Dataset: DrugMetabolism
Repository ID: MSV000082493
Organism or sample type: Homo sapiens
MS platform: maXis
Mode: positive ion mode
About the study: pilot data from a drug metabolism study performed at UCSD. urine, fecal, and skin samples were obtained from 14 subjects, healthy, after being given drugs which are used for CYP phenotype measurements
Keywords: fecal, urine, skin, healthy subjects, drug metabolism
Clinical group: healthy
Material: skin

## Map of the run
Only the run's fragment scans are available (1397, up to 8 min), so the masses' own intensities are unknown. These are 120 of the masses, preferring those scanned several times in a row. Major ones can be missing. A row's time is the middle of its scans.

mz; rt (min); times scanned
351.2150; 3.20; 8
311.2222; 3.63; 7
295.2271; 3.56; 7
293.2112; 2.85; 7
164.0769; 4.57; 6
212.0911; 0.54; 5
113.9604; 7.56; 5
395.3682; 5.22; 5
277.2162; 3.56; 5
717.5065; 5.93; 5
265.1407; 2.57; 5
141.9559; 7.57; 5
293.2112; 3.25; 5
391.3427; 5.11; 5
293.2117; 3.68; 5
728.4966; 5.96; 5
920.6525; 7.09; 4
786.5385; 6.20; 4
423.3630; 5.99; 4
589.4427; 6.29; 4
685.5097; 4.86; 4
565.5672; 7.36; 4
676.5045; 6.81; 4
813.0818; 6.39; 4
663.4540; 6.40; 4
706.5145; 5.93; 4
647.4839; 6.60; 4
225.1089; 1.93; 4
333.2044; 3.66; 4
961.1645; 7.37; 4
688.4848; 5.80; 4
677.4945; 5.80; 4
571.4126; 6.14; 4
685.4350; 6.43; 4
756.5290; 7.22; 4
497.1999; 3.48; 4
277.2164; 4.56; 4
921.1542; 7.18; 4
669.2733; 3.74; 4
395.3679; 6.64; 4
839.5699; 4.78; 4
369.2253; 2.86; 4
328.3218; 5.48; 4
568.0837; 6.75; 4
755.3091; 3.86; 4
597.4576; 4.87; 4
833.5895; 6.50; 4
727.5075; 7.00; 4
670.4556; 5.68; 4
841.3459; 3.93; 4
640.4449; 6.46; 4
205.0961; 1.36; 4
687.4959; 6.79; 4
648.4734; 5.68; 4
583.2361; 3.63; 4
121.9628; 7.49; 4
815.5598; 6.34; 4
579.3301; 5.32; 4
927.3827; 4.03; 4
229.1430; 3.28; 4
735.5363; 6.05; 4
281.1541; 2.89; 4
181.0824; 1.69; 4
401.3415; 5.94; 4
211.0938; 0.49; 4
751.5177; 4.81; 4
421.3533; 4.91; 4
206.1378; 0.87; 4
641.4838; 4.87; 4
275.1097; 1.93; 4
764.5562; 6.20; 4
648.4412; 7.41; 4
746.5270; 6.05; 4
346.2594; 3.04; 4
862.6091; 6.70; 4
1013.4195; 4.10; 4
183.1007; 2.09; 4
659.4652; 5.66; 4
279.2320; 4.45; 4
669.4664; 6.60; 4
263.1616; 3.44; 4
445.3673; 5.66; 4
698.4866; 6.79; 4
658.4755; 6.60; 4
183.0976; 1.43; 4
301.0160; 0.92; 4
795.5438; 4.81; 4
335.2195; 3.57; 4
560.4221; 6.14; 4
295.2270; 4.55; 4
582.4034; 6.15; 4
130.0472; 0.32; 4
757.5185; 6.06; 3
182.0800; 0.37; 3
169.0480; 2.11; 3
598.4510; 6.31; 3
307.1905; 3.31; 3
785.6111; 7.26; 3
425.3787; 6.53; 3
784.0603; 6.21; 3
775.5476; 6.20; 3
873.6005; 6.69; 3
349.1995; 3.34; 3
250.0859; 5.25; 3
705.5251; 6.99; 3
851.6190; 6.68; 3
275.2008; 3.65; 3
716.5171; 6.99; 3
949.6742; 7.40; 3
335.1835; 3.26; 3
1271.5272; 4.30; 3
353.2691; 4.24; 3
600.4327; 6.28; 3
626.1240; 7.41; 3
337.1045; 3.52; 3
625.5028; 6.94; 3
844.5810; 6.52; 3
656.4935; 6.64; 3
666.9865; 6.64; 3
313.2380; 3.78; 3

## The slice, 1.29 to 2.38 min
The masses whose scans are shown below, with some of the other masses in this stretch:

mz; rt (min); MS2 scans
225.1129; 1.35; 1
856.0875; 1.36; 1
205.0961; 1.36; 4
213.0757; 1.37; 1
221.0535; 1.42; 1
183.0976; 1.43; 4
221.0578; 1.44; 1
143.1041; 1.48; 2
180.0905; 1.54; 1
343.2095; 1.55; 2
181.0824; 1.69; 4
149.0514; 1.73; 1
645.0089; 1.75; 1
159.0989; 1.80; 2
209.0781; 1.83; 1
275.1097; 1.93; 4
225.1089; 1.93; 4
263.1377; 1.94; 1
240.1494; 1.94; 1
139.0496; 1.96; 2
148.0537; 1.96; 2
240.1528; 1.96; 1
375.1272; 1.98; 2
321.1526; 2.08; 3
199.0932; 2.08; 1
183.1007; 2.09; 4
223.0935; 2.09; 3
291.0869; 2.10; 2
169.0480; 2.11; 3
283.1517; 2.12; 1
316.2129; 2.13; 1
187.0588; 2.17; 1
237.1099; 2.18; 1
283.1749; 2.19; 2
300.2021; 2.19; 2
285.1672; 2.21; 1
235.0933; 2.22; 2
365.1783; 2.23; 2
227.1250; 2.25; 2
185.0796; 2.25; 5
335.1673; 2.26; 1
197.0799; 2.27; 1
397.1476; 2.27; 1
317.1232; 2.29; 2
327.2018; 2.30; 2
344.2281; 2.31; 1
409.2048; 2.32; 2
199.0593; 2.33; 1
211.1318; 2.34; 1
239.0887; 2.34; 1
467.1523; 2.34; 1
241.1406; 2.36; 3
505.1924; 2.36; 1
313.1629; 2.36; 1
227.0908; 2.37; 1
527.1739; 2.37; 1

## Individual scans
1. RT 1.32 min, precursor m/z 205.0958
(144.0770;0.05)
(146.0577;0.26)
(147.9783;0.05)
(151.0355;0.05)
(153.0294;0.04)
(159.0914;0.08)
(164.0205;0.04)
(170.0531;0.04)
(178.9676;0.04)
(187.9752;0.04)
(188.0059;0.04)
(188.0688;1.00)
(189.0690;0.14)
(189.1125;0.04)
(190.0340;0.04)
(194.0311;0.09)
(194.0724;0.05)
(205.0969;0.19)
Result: [M+H]+ of C11H12N2O2; best candidate, uncertain: Tryptophan, NC(Cc1c[nH]c2ccccc12)C(=O)O. This scan alone may not settle the call. Estimated probability 0.59.
Chance of each structure for C11H12N2O2 [M+H]+:
  Tryptophan, NC(Cc1c[nH]c2ccccc12)C(=O)O 0.59
  2-(1H-indol-3-ylmethylamino)acetic acid, O=C(O)CNCc1c[nH]c2ccccc12 0.16
  other 0.25
Fragment ions:
  205.0969 precursor
  188.0688 C11H10NO2+ loss of NH3
  159.0914 C10H11N2+ loss of CH2O2
  146.0577 C9H8NO+ loss of C2H5NO

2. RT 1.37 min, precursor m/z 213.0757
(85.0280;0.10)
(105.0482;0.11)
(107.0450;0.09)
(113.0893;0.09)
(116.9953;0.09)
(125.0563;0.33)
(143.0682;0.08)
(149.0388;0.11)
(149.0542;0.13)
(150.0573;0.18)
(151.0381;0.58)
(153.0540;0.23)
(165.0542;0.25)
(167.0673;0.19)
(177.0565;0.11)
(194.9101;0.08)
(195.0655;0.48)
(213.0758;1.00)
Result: Composition C10H13O5+; not identified further.

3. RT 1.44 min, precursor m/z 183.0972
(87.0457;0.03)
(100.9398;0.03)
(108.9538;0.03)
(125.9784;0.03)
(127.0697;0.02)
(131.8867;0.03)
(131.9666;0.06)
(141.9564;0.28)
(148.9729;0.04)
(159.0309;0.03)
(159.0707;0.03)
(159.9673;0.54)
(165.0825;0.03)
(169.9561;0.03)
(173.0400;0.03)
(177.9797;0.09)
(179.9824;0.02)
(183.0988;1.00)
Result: Reads as inorganic or metal-containing ion. This scan alone may not settle the call. Estimated probability 0.78.

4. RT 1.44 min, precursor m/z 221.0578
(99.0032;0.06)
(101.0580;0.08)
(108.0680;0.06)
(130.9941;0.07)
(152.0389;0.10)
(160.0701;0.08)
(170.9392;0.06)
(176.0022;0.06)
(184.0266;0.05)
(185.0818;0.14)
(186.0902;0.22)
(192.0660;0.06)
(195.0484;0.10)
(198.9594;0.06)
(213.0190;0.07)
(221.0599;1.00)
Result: Composition C10H10ClN4+; not identified further. This scan alone may not settle the call.

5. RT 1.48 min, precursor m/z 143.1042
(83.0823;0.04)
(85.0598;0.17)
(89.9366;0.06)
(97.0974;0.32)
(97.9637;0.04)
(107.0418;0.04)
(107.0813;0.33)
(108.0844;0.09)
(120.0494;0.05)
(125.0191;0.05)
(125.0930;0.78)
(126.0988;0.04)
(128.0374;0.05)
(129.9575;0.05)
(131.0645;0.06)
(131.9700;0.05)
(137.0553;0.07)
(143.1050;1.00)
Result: Tentative composition C6H16NaO2+. This ion alone may not settle the call. Estimated probability 0.81.
Fragment ions:
  143.1050 precursor
  125.0930 C6H14NaO+ loss of H2O

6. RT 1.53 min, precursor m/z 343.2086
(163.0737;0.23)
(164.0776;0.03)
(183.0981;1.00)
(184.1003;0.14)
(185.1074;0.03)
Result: Composition C16H32NaO6+; not identified further. This scan alone may not settle the call. Estimated probability 0.97.
Fragment ions:
  183.0981 C8H16NaO3+ loss of C8H16O3

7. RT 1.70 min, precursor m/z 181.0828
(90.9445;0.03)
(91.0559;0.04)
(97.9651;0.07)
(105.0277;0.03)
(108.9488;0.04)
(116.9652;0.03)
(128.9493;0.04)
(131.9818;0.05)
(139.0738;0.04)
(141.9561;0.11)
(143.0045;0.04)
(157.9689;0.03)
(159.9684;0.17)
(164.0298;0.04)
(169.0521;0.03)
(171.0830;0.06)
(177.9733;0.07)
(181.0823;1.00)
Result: Reads as inorganic or metal-containing ion. This scan alone may not settle the call. Estimated probability 0.78.

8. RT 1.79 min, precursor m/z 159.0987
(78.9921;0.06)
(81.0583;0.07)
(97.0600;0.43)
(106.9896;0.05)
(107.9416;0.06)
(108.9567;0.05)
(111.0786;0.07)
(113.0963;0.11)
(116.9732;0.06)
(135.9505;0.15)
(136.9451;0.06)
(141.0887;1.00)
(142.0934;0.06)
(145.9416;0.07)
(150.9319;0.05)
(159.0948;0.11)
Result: Tentative composition C6H16NaO3+. This ion alone may not settle the call. Estimated probability 0.58.
Fragment ions:
  141.0887 C6H14NaO2+ loss of H2O
  111.0786 C5H12NaO+ loss of CH4O2

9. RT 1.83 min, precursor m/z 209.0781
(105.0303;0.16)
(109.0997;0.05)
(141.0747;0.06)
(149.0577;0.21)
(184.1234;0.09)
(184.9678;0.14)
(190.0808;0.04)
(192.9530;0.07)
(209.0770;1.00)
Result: Tentative composition C9H14NaO4+. Estimated probability 0.68.
Fragment ions:
  209.0770 precursor
  149.0577 C7H10NaO2+ loss of C2H4O2
  105.0303 C5H6NaO+ loss of C4H8O3

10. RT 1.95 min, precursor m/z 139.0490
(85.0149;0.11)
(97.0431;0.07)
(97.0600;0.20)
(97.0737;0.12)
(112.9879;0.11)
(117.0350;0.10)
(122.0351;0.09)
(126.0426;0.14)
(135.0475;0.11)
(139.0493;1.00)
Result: Composition C6H7N2O2+; not identified further. This scan alone may not settle the call.

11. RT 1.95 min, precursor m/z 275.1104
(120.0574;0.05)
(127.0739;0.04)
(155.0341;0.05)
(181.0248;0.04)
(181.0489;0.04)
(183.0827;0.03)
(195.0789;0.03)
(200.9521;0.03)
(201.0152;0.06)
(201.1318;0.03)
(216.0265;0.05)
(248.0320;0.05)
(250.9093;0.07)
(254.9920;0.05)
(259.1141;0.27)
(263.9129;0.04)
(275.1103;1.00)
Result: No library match. Tentative formulas, best first: C12H19O7+, score 0.09.

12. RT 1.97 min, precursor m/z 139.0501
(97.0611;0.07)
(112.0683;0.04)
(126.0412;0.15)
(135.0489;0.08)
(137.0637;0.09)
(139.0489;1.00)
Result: C6H7N2O2+; most likely C6H6N2O2 as [M+H]+. No structure assigned.

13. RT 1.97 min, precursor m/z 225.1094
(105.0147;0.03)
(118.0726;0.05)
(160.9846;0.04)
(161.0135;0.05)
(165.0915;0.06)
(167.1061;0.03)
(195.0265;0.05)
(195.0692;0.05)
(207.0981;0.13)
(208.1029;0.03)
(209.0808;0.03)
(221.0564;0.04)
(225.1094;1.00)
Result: Tentative composition C10H18NaO4+.

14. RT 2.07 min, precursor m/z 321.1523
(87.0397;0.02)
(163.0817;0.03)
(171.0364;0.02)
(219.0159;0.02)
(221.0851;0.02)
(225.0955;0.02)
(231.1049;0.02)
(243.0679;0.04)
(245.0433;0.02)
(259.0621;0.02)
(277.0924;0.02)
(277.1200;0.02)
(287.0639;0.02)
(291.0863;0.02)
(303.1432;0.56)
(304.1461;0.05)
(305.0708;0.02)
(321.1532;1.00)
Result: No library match. Tentative formulas, best first: C18H25O3S+, score 0.22.

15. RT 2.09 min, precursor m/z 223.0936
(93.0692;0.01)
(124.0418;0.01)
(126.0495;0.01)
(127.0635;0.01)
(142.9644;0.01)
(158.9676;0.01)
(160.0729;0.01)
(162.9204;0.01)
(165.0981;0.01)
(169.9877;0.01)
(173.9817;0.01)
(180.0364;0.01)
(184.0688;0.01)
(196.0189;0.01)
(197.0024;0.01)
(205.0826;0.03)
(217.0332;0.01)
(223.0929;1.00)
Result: Composition C10H16NaO4+; not identified further. This scan alone may not settle the call.

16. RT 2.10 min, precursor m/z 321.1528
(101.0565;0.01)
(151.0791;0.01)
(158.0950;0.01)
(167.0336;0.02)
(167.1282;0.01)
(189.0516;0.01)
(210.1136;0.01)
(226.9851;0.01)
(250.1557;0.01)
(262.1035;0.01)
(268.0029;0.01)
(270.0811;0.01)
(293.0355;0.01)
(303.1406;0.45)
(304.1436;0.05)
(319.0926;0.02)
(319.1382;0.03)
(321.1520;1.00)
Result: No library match. Tentative formulas, best first: C13H22N4NaO4+, score 0.15. Mass differences fit H2O to 303.1406.

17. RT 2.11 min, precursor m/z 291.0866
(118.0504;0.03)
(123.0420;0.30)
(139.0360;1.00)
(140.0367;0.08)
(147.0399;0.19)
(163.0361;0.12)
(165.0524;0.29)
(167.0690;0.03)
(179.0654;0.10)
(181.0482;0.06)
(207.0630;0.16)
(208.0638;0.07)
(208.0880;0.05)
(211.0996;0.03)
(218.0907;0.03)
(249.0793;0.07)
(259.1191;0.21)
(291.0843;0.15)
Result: Composition C15H15O6+; not identified further. This scan alone may not settle the call. Some main peaks are unassigned, so the spectrum may be mixed.

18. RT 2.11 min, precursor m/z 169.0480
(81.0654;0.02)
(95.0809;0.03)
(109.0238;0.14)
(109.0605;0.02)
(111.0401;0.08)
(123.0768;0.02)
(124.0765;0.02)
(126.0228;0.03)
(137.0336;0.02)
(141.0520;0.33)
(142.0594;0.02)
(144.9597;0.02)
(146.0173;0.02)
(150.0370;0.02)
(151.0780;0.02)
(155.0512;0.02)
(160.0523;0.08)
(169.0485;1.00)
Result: Composition C8H9O4+; not identified further. This scan alone may not settle the call.

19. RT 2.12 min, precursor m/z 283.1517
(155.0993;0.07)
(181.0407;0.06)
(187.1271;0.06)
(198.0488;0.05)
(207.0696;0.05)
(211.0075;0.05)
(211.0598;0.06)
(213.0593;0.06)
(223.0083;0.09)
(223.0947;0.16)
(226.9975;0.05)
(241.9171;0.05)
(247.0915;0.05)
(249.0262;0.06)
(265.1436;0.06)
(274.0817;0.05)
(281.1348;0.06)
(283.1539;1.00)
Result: Tentative composition C15H23O5+. This scan alone may not settle the call.

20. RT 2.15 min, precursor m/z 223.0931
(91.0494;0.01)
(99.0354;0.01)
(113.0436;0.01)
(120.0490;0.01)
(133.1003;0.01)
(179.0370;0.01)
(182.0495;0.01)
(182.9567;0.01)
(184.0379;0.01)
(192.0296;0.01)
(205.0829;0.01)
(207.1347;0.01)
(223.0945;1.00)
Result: Tentative composition C10H16NaO4+. This scan alone may not settle the call.

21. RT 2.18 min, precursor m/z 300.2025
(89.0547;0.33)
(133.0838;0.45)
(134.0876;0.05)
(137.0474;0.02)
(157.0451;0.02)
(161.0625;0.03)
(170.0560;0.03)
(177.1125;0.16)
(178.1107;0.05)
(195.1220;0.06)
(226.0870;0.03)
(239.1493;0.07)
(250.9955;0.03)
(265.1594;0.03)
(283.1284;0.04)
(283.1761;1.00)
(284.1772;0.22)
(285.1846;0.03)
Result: Tentative composition C12H30NO7+. This ion alone may not settle the call. Estimated probability 0.87.
Fragment ions:
  283.1761 C12H27O7+ loss of NH3
  239.1493 C10H23O6+ loss of C2H7NO
  195.1220 C8H19O5+ loss of C4H11NO2
  133.0838 C6H13O3+

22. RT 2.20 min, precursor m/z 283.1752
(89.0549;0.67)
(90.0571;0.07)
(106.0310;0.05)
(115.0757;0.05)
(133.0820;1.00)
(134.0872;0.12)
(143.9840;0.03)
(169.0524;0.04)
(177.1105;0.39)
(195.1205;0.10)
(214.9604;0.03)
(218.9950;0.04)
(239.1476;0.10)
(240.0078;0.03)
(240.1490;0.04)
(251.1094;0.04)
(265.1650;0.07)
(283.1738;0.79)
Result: Composition C12H27O7+; not identified further. This scan alone may not settle the call. Some main peaks are unassigned, so the spectrum may be mixed.

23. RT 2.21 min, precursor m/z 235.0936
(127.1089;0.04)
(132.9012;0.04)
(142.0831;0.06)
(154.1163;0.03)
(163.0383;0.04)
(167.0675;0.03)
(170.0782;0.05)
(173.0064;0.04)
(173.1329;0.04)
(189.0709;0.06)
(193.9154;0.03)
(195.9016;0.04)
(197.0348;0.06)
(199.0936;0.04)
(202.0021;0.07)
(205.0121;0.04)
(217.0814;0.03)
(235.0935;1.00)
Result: Composition C11H16NaO4+; not identified further. This ion alone may not settle the call.

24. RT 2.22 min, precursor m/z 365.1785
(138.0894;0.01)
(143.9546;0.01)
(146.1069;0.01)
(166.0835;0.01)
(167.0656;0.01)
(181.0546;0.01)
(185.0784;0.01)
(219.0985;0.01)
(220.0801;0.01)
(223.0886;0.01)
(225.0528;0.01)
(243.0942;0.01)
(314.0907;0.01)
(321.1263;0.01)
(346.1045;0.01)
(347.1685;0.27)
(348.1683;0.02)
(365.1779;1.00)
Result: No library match. Tentative formulas, best first: C15H26N4NaO5+, score 0.12. Mass differences fit H2O to 347.1685.

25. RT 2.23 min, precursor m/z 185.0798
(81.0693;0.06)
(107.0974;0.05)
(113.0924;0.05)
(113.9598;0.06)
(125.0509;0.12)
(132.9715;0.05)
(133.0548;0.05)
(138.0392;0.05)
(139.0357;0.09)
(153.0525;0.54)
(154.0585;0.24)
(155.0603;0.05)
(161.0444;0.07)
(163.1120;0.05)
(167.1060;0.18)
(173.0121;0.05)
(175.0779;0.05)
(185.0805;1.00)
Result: Composition C9H13O4+; not identified further. This scan alone may not settle the call.

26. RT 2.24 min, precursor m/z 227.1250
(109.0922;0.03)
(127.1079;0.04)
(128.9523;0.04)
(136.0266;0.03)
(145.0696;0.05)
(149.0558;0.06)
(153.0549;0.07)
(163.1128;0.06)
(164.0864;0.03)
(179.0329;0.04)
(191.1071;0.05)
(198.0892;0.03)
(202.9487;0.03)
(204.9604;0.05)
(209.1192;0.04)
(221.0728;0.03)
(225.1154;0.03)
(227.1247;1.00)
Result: Tentative composition C12H19O4+. The call may need more than this one scan.

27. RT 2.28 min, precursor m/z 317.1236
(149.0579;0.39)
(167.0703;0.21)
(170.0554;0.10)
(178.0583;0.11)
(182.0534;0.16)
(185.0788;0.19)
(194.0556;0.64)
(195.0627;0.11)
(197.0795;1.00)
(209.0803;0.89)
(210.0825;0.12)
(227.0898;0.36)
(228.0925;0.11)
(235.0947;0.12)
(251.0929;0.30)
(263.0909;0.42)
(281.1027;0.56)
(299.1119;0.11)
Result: C14H21O8+; most likely C14H20O8 as [M+H]+. No structure assigned. Estimated probability 0.87.
Fragment ions:
  299.1119 C14H19O7+ loss of H2O
  281.1027 C14H17O6+ loss of 2 H2O
  263.0909 C14H15O5+ loss of 3 H2O
  251.0929 C13H15O5+
  235.0947 C13H15O4+
  227.0898 C11H15O5+ loss of C3H6O3
  209.0803 C11H13O4+ loss of C3H8O4
  197.0795 C10H13O4+ loss of C4H8O4
  195.0627 C10H11O4+ loss of C4H10O4
  185.0788 C9H13O4+ loss of C5H8O4
  167.0703 C9H11O3+ loss of C5H10O5
  149.0579 C9H9O2+ loss of C5H12O6

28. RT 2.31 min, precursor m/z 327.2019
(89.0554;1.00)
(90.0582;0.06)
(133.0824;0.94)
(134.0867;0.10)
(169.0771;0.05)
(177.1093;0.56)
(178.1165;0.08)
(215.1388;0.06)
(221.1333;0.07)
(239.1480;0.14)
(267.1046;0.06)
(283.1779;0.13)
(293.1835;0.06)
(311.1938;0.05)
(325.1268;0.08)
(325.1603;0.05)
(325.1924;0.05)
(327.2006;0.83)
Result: Composition C14H31O8+; not identified further. This scan alone may not settle the call. Some main peaks are unassigned, so the spectrum may be mixed.

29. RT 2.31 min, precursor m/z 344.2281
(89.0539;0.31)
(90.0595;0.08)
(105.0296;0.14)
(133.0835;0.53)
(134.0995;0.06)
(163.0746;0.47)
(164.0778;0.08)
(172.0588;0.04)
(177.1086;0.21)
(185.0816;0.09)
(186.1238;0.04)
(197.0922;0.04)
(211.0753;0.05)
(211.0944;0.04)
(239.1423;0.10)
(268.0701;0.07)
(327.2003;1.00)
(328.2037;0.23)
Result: [M+NH4]+ of C14H30O8; a weak lead is heptaethylene glycol, OCCOCCOCCOCCOCCOCCOCCO or something close to it. This ion alone may not settle the call. Estimated probability 0.51.
Fragment ions:
  327.2003 C14H31O8+ loss of NH3
  185.0816 C9H13O4+
  172.0588 C7H10NO4+
  163.0746 C10H11O2+

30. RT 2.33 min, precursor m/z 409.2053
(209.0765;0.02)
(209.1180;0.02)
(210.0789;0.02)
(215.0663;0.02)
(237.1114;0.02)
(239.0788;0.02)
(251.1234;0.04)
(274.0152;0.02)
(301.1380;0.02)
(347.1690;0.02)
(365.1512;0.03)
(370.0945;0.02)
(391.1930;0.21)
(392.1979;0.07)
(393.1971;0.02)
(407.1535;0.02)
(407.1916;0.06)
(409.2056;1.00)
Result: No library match. Tentative formulas, best first: C17H30N4NaO6+, score 0.23. Mass differences fit H2O to 391.1930.

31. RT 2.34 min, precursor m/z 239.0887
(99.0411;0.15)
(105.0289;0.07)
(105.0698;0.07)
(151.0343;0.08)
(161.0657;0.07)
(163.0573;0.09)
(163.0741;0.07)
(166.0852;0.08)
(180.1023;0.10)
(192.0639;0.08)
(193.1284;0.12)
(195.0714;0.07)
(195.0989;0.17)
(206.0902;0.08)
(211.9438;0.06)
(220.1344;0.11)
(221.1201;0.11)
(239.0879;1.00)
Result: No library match. No confident formula. Mass differences fit CO2 to 195.0989.

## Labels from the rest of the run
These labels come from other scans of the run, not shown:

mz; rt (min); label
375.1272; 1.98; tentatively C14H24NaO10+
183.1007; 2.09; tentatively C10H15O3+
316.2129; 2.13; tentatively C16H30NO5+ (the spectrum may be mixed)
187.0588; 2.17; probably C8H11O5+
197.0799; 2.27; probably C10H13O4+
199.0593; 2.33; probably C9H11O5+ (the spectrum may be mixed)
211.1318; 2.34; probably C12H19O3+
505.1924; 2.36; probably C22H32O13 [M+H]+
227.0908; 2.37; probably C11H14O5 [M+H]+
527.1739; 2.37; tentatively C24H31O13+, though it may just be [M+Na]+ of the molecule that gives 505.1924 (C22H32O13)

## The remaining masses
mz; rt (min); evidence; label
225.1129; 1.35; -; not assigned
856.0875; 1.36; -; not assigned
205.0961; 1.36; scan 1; tentatively Tryptophan, C11H12N2O2 [M+H]+
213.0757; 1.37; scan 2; probably C10H13O5+
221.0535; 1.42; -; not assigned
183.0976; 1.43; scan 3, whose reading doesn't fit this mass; not assigned
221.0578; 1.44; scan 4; probably C10H10ClN4+
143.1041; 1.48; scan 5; tentatively C6H16NaO2+
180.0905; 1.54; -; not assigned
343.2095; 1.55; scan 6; probably C16H32NaO6+
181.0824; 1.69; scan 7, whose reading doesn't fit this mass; not assigned
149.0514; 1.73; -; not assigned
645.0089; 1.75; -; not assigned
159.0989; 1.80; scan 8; tentatively C6H16NaO3+
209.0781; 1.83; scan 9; tentatively C9H14NaO4+
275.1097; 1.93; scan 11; not assigned
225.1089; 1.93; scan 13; tentatively C10H18NaO4+
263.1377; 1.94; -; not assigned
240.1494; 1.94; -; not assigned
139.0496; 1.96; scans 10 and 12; probably C6H6N2O2 [M+H]+
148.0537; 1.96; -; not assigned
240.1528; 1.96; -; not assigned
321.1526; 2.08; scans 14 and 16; not assigned
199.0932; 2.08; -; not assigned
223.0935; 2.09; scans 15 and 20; probably C10H16NaO4+
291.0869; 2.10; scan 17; probably C15H15O6+ (the spectrum may be mixed)
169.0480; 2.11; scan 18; probably C8H9O4+
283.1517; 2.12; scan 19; tentatively C15H23O5+
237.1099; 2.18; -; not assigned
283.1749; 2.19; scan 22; probably C12H27O7+ (the spectrum may be mixed), in a PEG-type series, so probably a contaminant
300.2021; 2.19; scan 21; tentatively C12H30NO7+
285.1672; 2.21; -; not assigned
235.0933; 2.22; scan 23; probably C11H16NaO4+
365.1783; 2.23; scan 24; not assigned
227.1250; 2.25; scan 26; tentatively C12H19O4+
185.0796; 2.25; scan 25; probably C9H13O4+
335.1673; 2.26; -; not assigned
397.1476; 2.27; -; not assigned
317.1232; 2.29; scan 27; probably C14H20O8 [M+H]+
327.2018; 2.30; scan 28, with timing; probably [M+H]+ of the molecule that gives 344.2281 (tentatively heptaethylene glycol or an isomer), usually a lab contaminant
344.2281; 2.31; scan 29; tentatively heptaethylene glycol or an isomer, C14H30O8 [M+NH4]+, usually a lab contaminant
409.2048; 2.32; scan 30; not assigned
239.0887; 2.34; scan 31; not assigned
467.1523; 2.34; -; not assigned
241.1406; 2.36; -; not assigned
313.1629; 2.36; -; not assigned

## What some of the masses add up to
- At 2.31 min, 2 masses probably come from one molecule, tentatively heptaethylene glycol or an isomer (C14H30O8), usually a lab contaminant: 344.2281 [M+NH4]+ and 327.2018 [M+H]+.